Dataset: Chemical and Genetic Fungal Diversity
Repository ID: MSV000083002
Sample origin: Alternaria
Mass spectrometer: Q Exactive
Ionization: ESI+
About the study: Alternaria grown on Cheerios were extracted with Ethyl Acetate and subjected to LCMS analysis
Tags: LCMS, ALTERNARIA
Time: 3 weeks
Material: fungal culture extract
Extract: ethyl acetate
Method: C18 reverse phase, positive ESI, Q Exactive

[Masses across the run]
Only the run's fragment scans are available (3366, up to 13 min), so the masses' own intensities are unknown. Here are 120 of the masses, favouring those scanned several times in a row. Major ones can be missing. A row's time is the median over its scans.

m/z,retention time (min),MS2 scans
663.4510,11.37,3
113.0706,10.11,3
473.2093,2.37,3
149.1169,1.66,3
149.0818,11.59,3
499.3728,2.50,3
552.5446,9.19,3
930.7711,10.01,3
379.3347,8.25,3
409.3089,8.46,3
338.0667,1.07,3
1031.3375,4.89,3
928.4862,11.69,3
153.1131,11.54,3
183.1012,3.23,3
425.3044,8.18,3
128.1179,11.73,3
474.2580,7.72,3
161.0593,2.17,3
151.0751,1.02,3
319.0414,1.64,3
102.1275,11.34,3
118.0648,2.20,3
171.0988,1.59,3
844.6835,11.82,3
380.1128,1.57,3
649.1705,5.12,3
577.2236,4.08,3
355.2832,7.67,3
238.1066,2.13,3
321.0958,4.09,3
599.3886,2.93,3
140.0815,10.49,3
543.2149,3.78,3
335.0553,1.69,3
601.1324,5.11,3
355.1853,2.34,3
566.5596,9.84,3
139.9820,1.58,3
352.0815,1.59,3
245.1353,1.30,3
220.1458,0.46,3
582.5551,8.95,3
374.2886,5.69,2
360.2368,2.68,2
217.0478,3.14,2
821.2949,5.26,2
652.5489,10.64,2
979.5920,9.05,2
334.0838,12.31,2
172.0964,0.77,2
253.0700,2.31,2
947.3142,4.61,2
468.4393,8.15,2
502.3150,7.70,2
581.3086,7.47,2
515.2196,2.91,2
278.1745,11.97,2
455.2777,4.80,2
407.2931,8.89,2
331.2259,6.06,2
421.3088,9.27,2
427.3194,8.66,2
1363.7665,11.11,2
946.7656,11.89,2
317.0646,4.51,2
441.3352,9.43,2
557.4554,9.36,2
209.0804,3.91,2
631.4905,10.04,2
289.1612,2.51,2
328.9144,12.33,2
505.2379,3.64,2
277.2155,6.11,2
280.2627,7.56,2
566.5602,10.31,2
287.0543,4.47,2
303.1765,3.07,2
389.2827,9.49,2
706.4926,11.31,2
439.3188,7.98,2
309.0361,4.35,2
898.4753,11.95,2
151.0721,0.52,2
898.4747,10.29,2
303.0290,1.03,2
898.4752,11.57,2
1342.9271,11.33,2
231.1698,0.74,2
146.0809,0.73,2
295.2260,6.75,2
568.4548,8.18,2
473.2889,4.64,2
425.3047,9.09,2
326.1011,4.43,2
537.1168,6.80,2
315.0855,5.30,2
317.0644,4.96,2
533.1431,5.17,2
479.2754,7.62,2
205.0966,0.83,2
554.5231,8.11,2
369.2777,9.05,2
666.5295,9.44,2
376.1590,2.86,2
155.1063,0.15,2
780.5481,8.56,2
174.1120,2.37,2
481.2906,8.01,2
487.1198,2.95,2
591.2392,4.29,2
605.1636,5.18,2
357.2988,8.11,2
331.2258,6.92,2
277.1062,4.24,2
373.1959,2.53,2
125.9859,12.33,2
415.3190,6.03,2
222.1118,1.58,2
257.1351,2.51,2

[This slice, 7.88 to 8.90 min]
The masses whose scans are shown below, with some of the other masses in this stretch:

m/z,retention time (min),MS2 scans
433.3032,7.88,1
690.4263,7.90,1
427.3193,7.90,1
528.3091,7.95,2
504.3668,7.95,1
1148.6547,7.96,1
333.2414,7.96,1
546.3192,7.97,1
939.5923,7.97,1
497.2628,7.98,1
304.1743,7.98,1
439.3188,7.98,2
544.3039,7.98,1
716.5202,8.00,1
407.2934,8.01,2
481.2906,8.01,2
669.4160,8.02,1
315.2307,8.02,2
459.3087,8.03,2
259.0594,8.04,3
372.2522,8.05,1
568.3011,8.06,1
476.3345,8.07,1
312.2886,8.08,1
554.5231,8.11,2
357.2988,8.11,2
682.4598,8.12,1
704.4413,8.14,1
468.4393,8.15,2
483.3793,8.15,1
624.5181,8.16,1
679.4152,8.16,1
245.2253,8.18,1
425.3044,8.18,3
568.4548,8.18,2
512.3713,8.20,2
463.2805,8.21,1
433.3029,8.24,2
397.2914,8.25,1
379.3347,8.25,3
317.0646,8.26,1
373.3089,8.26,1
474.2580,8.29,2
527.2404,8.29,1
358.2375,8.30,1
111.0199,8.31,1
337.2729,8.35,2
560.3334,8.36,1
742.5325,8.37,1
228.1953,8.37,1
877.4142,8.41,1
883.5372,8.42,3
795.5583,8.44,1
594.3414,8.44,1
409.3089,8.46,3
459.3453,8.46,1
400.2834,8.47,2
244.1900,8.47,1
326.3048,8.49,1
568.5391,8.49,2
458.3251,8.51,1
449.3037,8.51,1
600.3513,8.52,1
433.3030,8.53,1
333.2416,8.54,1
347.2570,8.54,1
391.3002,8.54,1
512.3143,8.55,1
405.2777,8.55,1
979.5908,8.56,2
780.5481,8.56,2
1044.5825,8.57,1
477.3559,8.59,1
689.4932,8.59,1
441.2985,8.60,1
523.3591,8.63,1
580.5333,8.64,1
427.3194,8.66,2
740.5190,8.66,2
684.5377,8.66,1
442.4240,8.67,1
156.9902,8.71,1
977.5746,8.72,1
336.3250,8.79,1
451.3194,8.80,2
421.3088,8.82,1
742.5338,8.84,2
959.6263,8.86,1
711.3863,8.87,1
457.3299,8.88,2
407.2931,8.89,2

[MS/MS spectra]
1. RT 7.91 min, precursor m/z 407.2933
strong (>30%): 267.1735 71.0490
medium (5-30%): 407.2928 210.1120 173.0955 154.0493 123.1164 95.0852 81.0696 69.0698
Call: The ion is C28H39O2+. (p = 0.95). Likely class: Steroids and steroid derivatives. A better scan would help confirm this.
Fragment ions: 69.0698: C5H9+ | 71.0490: C4H7O+ | 81.0696: C6H9+ | 95.0852: C7H11+ | 123.1164: C9H15+ | 173.0955: C12H13O+ | 267.1735: C19H23O+ | 407.2928: C28H39O2+ precursor

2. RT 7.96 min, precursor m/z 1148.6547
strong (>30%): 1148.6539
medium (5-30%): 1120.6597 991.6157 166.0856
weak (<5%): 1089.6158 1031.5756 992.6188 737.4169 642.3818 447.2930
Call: Ion formula probably C57H91N9NaO14+. (p = 0.83).
Fragment ions: 166.0856: C9H12NO2+ | 1089.6158: C55H86N8NaO13+ | 1120.6597: C56H91N9NaO13+ | 1148.6539: C57H91N9NaO14+ precursor

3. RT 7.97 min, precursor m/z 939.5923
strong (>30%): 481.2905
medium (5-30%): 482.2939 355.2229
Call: Ion C56H84NaO10+, likely [2M+Na]+ of C28H42O5; structure open. This ion alone may not settle the call. (p = 0.89).
Fragment ions: 355.2229: C21H32NaO3+ | 481.2905: C28H42NaO5+

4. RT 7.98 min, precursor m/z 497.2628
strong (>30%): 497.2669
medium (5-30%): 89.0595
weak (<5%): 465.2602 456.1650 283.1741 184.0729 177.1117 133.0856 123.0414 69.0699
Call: Elutes with scan 3, and together they fit one molecule, C28H42O5, as [2M+Na]+ there and [M+K]+ here. Going by this scan only: Small ions: 133.0856 C6H13O3+, 89.0595 C4H9O2+, 69.0699 C5H9+. Commonly read as 133.0856 (polyethylene glycol unit), 89.0595 (polyethylene glycol unit), though other structures fit.

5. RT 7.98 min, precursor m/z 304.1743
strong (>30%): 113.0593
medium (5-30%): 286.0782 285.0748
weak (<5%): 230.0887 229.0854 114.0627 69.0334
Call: Tentatively C=C(C)C(=O)OCCOCCOCCOC(=O)C(=C)C (C14H22O6, [M+NH4]+). A better scan would help confirm this. (p = 0.58).
Fragment ions: 113.0593: C6H9O2+
Structure candidates for C14H22O6 [M+NH4]+, most likely first: C=C(C)C(=O)OCCOCCOCCOC(=O)C(=C)C, p=0.58 | C=C(C)C(=O)OC(C)OC(C)OC(C)OC(=O)C(=C)C, p=0.04 | other, p=0.38

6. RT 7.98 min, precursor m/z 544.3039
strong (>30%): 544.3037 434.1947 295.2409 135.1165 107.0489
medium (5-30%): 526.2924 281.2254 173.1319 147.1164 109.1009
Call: Tentatively Phomapyrrolidone C, CC1=CC2(C)C(=C(C)C3C4CC(C)CC(C)C4C4Oc5ccc(cc5)CC5(O)N=C(O)C6(OC56)C(=O)C2C43)C1C or a related isomer (C34H41NO5, [M+H]+). (p = 0.50).
Fragment ions: 107.0489: C7H7O+ | 109.1009: C8H13+ | 135.1165: C10H15+ | 147.1164: C11H15+ | 173.1319: C13H17+ | 281.2254: C21H29+ | 295.2409: C22H31+ | 434.1947: C26H28NO5+ | 526.2924: C34H40NO4+ | 544.3037: C34H42NO5+ precursor
Structure candidates for C34H41NO5 [M+H]+, most likely first: Phomapyrrolidone C, CC1=CC2(C)C(=C(C)C3C4CC(C)CC(C)C4C4Oc5ccc(cc5)CC5(O)N=C(O)C6(OC56)C(=O)C2C43)C1C, p=0.26 | other, p=0.74

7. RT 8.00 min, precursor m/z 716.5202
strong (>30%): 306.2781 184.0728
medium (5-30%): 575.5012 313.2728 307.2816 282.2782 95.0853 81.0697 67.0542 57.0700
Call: Ion formula probably C39H75NO8P+. (p = 0.77).
Fragment ions: 57.0700: C4H9+ | 67.0542: C5H7+ | 81.0697: C6H9+ | 95.0853: C7H11+ | 184.0728: C5H15NO4P+ | 282.2782: C18H36NO+ | 306.2781: C20H36NO+ | 313.2728: C19H37O3+ | 575.5012: C37H67O4+

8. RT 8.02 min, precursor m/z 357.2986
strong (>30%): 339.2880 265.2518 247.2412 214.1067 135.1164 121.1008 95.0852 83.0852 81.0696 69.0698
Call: The ion is C21H41O4+. (p = 1.00). Likely class: Glycerolipids.
Fragment ions: 69.0698: C5H9+ | 81.0696: C6H9+ | 83.0852: C6H11+ | 95.0852: C7H11+ | 121.1008: C9H13+ | 135.1164: C10H15+ | 247.2412: C18H31+ | 265.2518: C18H33O+ | 339.2880: C21H39O3+

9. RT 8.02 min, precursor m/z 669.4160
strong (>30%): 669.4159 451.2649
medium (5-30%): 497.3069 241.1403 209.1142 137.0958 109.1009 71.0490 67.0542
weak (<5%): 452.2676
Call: Ion C34H62NaO11+, likely [M+Na]+ of C34H62O11; structure open. (p = 0.95).
Fragment ions: 67.0542: C5H7+ | 71.0490: C4H7O+ | 109.1009: C8H13+ | 137.0958: C9H13O+ | 209.1142: C10H18NaO3+ | 241.1403: C11H22NaO4+ | 451.2649: C23H40NaO7+ | 497.3069: C25H46NaO8+ | 669.4159: C34H62NaO11+ precursor

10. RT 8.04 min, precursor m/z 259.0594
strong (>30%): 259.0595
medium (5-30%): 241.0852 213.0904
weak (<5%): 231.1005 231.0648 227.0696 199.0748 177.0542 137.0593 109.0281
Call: Ion formula probably C14H11O5+.

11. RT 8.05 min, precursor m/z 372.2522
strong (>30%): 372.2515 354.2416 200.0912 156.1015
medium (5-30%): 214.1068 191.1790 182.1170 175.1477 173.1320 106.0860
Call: Ion C23H34NO3+, likely [M+H]+ of C23H33NO3; structure open. A better scan would help confirm this. (p = 0.79).
Fragment ions: 106.0860: C4H12NO2+ | 156.1015: C8H14NO2+ | 173.1320: C13H17+ | 175.1477: C13H19+ | 182.1170: C10H16NO2+ | 191.1790: C14H23+ | 354.2416: C23H32NO2+ | 372.2515: C23H34NO3+ precursor

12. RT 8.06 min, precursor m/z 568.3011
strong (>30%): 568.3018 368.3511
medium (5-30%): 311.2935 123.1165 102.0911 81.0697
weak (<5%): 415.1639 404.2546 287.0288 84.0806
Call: Ion formula probably C34H43NNaO5+. This ion alone may not settle the call.

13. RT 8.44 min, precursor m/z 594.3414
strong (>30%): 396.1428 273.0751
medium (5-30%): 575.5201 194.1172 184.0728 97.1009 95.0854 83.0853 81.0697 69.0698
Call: Formula candidates: C35H48NO7+ 0.85. Assuming C35H48NO7+: peaks explained: 396.1428 C22H22NO6+, 273.0751 C15H13O5+, 194.1172 C11H16NO2+, 97.1009 C7H13+, 95.0854 C7H11+, 83.0853 C6H11+, 81.0697 C6H9+, 69.0698 C5H9+.

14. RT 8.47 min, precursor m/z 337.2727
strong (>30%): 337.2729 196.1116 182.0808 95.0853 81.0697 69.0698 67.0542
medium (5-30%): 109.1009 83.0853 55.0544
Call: Likely the lipid MG 18:2 (C21H38O4, [M+H-H2O]+). (p = 0.79).
Fragment ions: 55.0544: C4H7+ | 67.0542: C5H7+ | 69.0698: C5H9+ | 81.0697: C6H9+ | 83.0853: C6H11+ | 95.0853: C7H11+ | 109.1009: C8H13+ | 337.2729: C21H37O3+ precursor

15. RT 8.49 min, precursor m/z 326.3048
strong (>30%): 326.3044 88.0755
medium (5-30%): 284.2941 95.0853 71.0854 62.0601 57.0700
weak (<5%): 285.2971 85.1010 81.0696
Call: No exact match. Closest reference: Palmitoylethanolamide, CCCCCCCCCCCCCCCC(=O)NCCO ([M+H]+ 300.2897), shifted by +26.0157 (+C2H2). Ion C20H40NO2+, neutral C20H39NO2. Treat the relationship as a lead only.
Fragment ions: 57.0700: C4H9+ | 62.0601: C2H8NO+ | 71.0854: C5H11+ | 81.0696: C6H9+ | 85.1010: C6H13+ | 88.0755: C4H10NO+ | 95.0853: C7H11+ | 326.3044: C20H40NO2+ precursor

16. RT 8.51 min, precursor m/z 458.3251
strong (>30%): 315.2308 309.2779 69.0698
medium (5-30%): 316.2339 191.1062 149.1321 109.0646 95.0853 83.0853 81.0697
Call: Tentatively Jiangxienone, CC(C)C(C)C=CC(C)C1CCC2C(=CC(=O)OC3(C)CCC=CC3=O)C(=O)CCC21C (C28H40O4, [M+NH4]+). (p = 0.59).
Fragment ions: 69.0698: C5H9+ | 81.0697: C6H9+ | 83.0853: C6H11+ | 95.0853: C7H11+ | 109.0646: C7H9O+ | 149.1321: C11H17+ | 191.1062: C12H15O2+ | 309.2779: C20H37O2+ | 315.2308: C21H31O2+
Structure candidates for C28H40O4 [M+NH4]+, most likely first: Jiangxienone, CC(C)C(C)C=CC(C)C1CCC2C(=CC(=O)OC3(C)CCC=CC3=O)C(=O)CCC21C, p=0.59 | other, p=0.41

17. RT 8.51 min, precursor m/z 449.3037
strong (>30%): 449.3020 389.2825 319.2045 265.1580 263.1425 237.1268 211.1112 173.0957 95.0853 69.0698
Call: Ion formula probably C30H41O3+. (p = 0.63).
Fragment ions: 69.0698: C5H9+ | 95.0853: C7H11+ | 173.0957: C12H13O+ | 211.1112: C15H15O+ | 237.1268: C17H17O+ | 263.1425: C19H19O+ | 265.1580: C19H21O+ | 319.2045: C23H27O+ | 389.2825: C28H37O+ | 449.3020: C30H41O3+ precursor

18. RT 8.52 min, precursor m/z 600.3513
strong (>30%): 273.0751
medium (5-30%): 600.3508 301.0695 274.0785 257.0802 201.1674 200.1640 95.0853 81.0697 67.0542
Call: The ion is C34H50NO8+. (p = 0.95).
Fragment ions: 67.0542: C5H7+ | 81.0697: C6H9+ | 95.0853: C7H11+ | 200.1640: C11H22NO2+ | 257.0802: C15H13O4+ | 273.0751: C15H13O5+ | 301.0695: C16H13O6+ | 600.3508: C34H50NO8+ precursor

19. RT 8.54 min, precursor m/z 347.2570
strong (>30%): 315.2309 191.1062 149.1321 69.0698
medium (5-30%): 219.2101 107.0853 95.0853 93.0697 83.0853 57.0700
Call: Ion C22H35O3+, likely [M+H]+ of C22H34O3; structure open. (p = 0.82).
Fragment ions: 57.0700: C4H9+ | 69.0698: C5H9+ | 83.0853: C6H11+ | 93.0697: C7H9+ | 95.0853: C7H11+ | 107.0853: C8H11+ | 149.1321: C11H17+ | 191.1062: C12H15O2+ | 219.2101: C16H27+ | 315.2309: C21H31O2+
Structure candidates for C22H34O3 [M+H]+, most likely first: Volemolide, COC12CCC3(C)C(CCC3C(C)C=CC(C)C(C)C)C1=CC(=O)O2, p=0.43 | COC(=O)C1=CC(=O)CCC2(C)C1CCC2C(C)C=CC(C)C(C)C, p=0.06 | Demethylincisterol A5, CC(=CC(C)C1CCC2C3=CC(=O)OC3(O)CCC21C)C(C)C(C)C, p=0.04 | other, p=0.47

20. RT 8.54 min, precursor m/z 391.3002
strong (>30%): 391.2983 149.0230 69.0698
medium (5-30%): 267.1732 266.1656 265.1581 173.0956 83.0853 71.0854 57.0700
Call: Small ions: 83.0853 C6H11+, 71.0854 C5H11+, 69.0698 C5H9+, 57.0700 C4H9+.

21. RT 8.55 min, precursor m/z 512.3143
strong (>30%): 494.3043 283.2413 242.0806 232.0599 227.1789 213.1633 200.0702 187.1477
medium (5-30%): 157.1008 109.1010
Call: Ion formula probably C34H42NO3+. (p = 0.57).
Fragment ions: 109.1010: C8H13+ | 157.1008: C12H13+ | 187.1477: C14H19+ | 200.0702: C12H10NO2+ | 213.1633: C16H21+ | 227.1789: C17H23+ | 242.0806: C14H12NO3+ | 283.2413: C21H31+ | 494.3043: C34H40NO2+

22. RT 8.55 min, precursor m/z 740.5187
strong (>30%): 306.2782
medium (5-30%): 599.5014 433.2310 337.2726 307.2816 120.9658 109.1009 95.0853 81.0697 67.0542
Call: Ion C41H75NO8P+, likely [M+H]+ of C41H74NO8P; structure open. (p = 0.97). Likely class: Glycerophospholipids.
Fragment ions: 67.0542: C5H7+ | 81.0697: C6H9+ | 95.0853: C7H11+ | 109.1009: C8H13+ | 306.2782: C20H36NO+ | 337.2726: C21H37O3+ | 599.5014: C39H67O4+

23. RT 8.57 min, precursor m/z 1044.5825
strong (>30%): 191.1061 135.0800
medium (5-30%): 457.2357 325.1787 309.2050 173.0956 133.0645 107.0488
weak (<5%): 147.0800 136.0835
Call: Ion C63H82NO12+, likely [M+NH4]+ of C63H78O12; structure open. (p = 0.77).
Fragment ions: 107.0488: C7H7O+ | 133.0645: C9H9O+ | 135.0800: C9H11O+ | 173.0956: C12H13O+ | 191.1061: C12H15O2+ | 309.2050: C18H29O4+ | 325.1787: C21H25O3+ | 457.2357: C30H33O4+

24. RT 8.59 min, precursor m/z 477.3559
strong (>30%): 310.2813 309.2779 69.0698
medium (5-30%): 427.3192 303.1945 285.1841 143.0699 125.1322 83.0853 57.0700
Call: Ion C29H49O5+, likely [M+H]+ of C29H48O5; structure open. (p = 0.75).
Fragment ions: 57.0700: C4H9+ | 69.0698: C5H9+ | 83.0853: C6H11+ | 125.1322: C9H17+ | 143.0699: C7H11O3+ | 303.1945: C19H27O3+ | 309.2779: C20H37O2+ | 427.3192: C28H43O3+

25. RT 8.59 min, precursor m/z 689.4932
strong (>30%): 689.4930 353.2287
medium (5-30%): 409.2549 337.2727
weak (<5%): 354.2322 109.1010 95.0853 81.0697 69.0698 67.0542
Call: Ion formula probably C39H70NaO8+. This ion alone may not settle the call. (p = 0.66).
Fragment ions: 67.0542: C5H7+ | 69.0698: C5H9+ | 81.0697: C6H9+ | 95.0853: C7H11+ | 109.1010: C8H13+ | 337.2727: C21H37O3+ | 353.2287: C18H34NaO5+ | 409.2549: C21H38NaO6+ | 689.4930: C39H70NaO8+ precursor

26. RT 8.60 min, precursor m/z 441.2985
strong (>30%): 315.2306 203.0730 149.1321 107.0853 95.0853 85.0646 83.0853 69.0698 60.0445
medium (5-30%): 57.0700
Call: Ion C28H41O4+, likely [M+H]+ of C28H40O4; structure open. (p = 0.82).
Fragment ions: 57.0700: C4H9+ | 69.0698: C5H9+ | 83.0853: C6H11+ | 85.0646: C5H9O+ | 95.0853: C7H11+ | 107.0853: C8H11+ | 149.1321: C11H17+ | 315.2306: C21H31O2+
Structure candidates for C28H40O4 [M+H]+, most likely first: Jiangxienone, CC(C)C(C)C=CC(C)C1CCC2C(=CC(=O)OC3(C)CCC=CC3=O)C(=O)CCC21C, p=0.16 | other, p=0.84

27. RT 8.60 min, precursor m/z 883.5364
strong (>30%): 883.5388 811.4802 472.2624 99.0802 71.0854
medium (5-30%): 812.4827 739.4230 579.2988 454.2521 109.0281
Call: Small ions: 109.0281 C6H5O2+, 99.0802 C6H11O+, 71.0854 C5H11+.

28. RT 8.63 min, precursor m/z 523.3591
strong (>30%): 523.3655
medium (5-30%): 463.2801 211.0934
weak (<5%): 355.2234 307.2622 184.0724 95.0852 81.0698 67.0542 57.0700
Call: Small ions: 95.0852 C7H11+, 81.0698 C6H9+, 67.0542 C5H7+, 57.0700 C4H9+.

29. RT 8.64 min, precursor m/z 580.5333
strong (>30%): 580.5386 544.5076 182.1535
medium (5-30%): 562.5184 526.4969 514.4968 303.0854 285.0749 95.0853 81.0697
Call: Small ions: 95.0853 C7H11+, 81.0697 C6H9+.

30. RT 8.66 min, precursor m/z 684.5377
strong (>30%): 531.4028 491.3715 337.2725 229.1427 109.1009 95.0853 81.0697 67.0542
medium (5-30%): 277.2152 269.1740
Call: Ion formula probably C39H74NO8+. A better scan would help confirm this. (p = 0.69).
Fragment ions: 67.0542: C5H7+ | 81.0697: C6H9+ | 95.0853: C7H11+ | 109.1009: C8H13+ | 229.1427: C12H21O4+ | 269.1740: C15H25O4+ | 277.2152: C18H29O2+ | 337.2725: C21H37O3+

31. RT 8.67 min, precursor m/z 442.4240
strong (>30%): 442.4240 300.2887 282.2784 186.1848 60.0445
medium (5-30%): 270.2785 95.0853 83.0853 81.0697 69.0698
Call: Tentatively the lipid Cer 27:0;O2 (C27H55NO3, [M+H]+). (p = 0.51).
Fragment ions: 60.0445: C2H6NO+ | 69.0698: C5H9+ | 81.0697: C6H9+ | 83.0853: C6H11+ | 95.0853: C7H11+ | 186.1848: C11H24NO+ | 270.2785: C17H36NO+ | 282.2784: C18H36NO+ | 300.2887: C18H38NO2+ | 442.4240: C27H56NO3+ precursor

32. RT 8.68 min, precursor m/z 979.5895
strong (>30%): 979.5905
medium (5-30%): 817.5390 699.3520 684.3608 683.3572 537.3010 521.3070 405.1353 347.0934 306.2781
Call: Neutral losses: C6H10O5 to 817.5390.

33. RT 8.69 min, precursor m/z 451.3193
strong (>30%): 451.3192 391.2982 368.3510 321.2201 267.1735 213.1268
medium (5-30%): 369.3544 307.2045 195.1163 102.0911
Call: Ion formula probably C30H43O3+. (p = 0.73).
Fragment ions: 195.1163: C15H15+ | 213.1268: C15H17O+ | 267.1735: C19H23O+ | 307.2045: C22H27O+ | 321.2201: C23H29O+ | 391.2982: C28H39O+ | 451.3192: C30H43O3+ precursor

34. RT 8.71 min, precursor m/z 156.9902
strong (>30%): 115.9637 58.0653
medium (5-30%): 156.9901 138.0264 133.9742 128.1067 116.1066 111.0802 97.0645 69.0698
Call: No annotation.

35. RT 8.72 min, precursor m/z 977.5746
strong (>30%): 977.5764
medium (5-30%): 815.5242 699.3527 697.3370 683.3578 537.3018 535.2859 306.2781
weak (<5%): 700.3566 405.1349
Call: Neutral losses: C6H10O5 to 815.5242.

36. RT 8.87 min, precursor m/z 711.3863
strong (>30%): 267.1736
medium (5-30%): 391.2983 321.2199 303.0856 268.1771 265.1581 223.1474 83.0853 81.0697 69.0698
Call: Small ions: 83.0853 C6H11+, 81.0697 C6H9+, 69.0698 C5H9+.

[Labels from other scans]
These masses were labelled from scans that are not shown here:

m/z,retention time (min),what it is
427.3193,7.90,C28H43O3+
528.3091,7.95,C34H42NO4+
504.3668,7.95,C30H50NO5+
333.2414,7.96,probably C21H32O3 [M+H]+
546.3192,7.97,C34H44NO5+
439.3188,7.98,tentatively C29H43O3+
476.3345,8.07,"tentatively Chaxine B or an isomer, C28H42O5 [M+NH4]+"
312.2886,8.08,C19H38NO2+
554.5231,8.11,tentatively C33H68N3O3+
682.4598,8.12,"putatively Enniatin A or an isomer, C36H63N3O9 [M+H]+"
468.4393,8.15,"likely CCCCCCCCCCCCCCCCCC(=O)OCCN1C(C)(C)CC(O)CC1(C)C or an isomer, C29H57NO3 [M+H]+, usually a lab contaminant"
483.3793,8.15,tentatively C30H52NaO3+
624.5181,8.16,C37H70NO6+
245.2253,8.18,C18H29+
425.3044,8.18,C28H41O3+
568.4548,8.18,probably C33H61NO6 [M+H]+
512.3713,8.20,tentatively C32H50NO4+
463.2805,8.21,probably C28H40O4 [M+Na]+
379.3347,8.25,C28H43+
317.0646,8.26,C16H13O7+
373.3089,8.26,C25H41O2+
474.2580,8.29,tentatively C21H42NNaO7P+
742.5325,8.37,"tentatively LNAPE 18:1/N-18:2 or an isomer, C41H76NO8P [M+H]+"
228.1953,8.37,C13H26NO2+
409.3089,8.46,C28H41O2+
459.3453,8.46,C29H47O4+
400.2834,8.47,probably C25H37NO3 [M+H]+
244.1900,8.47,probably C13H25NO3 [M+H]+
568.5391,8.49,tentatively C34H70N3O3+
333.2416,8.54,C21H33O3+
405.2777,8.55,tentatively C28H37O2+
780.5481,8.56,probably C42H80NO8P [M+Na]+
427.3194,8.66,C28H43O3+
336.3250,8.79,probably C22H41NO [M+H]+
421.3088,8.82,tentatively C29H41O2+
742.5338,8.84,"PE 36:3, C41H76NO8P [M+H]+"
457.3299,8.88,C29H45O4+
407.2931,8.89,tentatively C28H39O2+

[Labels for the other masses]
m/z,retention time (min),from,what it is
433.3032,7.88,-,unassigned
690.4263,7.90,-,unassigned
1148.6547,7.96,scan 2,tentatively C57H91N9NaO14+
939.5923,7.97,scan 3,probably C28H42O5 [2M+Na]+
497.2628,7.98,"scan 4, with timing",probably [M+K]+ of the molecule that gives 939.5923 (C28H42O5)
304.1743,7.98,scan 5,"tentatively C=C(C)C(=O)OCCOCCOCCOC(=O)C(=C)C, C14H22O6 [M+NH4]+, usually a lab contaminant"
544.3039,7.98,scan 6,"tentatively Phomapyrrolidone C or an isomer, C34H41NO5 [M+H]+"
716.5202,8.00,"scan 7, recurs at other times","tentatively C39H75NO8P+ (perhaps background, or a peak's tail)"
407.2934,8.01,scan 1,probably C28H39O2+
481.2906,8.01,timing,probably [M+Na]+ of the molecule that gives 476.3345 (tentatively Chaxine B or an isomer)
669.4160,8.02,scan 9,probably C34H62O11 [M+Na]+
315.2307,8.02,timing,probably [M+H-H2O]+ of the molecule that gives 333.2414 (C21H32O3)
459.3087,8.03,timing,probably [M+H]+ of the molecule that gives 476.3345 (tentatively Chaxine B or an isomer)
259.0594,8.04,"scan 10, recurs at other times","tentatively C14H11O5+ (perhaps background, or a peak's tail)"
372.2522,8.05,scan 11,probably C23H33NO3 [M+H]+
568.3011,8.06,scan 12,tentatively C34H43NNaO5+
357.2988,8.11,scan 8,C21H41O4+
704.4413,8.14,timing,probably [M+Na]+ of the molecule that gives 682.4598 (putatively Enniatin A or an isomer)
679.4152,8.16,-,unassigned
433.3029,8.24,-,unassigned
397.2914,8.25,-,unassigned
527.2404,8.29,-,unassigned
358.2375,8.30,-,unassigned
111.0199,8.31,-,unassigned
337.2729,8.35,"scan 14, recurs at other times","likely MG 18:2, C21H38O4 [M+H-H2O]+ (perhaps background, or a peak's tail)"
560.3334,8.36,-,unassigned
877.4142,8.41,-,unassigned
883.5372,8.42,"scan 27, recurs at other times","unassigned (perhaps background, or a peak's tail)"
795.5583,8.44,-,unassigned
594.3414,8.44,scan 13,unassigned
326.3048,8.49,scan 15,probably C20H39NO2 [M+H]+
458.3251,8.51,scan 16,"tentatively Jiangxienone, C28H40O4 [M+NH4]+"
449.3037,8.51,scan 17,tentatively C30H41O3+
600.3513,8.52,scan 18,C34H50NO8+
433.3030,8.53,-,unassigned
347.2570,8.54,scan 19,probably C22H34O3 [M+H]+
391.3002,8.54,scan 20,unassigned
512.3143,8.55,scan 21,tentatively C34H42NO3+
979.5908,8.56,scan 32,unassigned
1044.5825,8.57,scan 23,probably C63H78O12 [M+NH4]+
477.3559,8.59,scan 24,probably C29H48O5 [M+H]+
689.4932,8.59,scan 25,tentatively C39H70NaO8+
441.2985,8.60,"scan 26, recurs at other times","probably C28H40O4 [M+H]+ (perhaps background, or a peak's tail)"
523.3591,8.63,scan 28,unassigned
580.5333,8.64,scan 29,unassigned
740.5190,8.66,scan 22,probably C41H74NO8P [M+H]+
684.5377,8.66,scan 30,tentatively C39H74NO8+
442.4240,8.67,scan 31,"tentatively Cer 27:0;O2, C27H55NO3 [M+H]+"
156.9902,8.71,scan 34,unassigned
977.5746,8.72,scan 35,unassigned
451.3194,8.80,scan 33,tentatively C30H43O3+
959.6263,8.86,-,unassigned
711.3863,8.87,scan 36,unassigned

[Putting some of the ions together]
- At 7.96 min, 2 masses probably come from one molecule, C21H32O3: 333.2414 [M+H]+ and 315.2307 [M+H-H2O]+.
- At 7.97 min, 2 masses probably come from one molecule, C28H42O5: 939.5923 [2M+Na]+ and 497.2628 [M+K]+.
- At 8.07 min, 3 masses probably come from one molecule, tentatively Chaxine B or an isomer (C28H42O5): 476.3345 [M+NH4]+, 459.3087 [M+H]+ and 481.2906 [M+Na]+.
- At 8.12 min, 2 masses probably come from one molecule, putatively Enniatin A or an isomer (C36H63N3O9): 682.4598 [M+H]+ and 704.4413 [M+Na]+.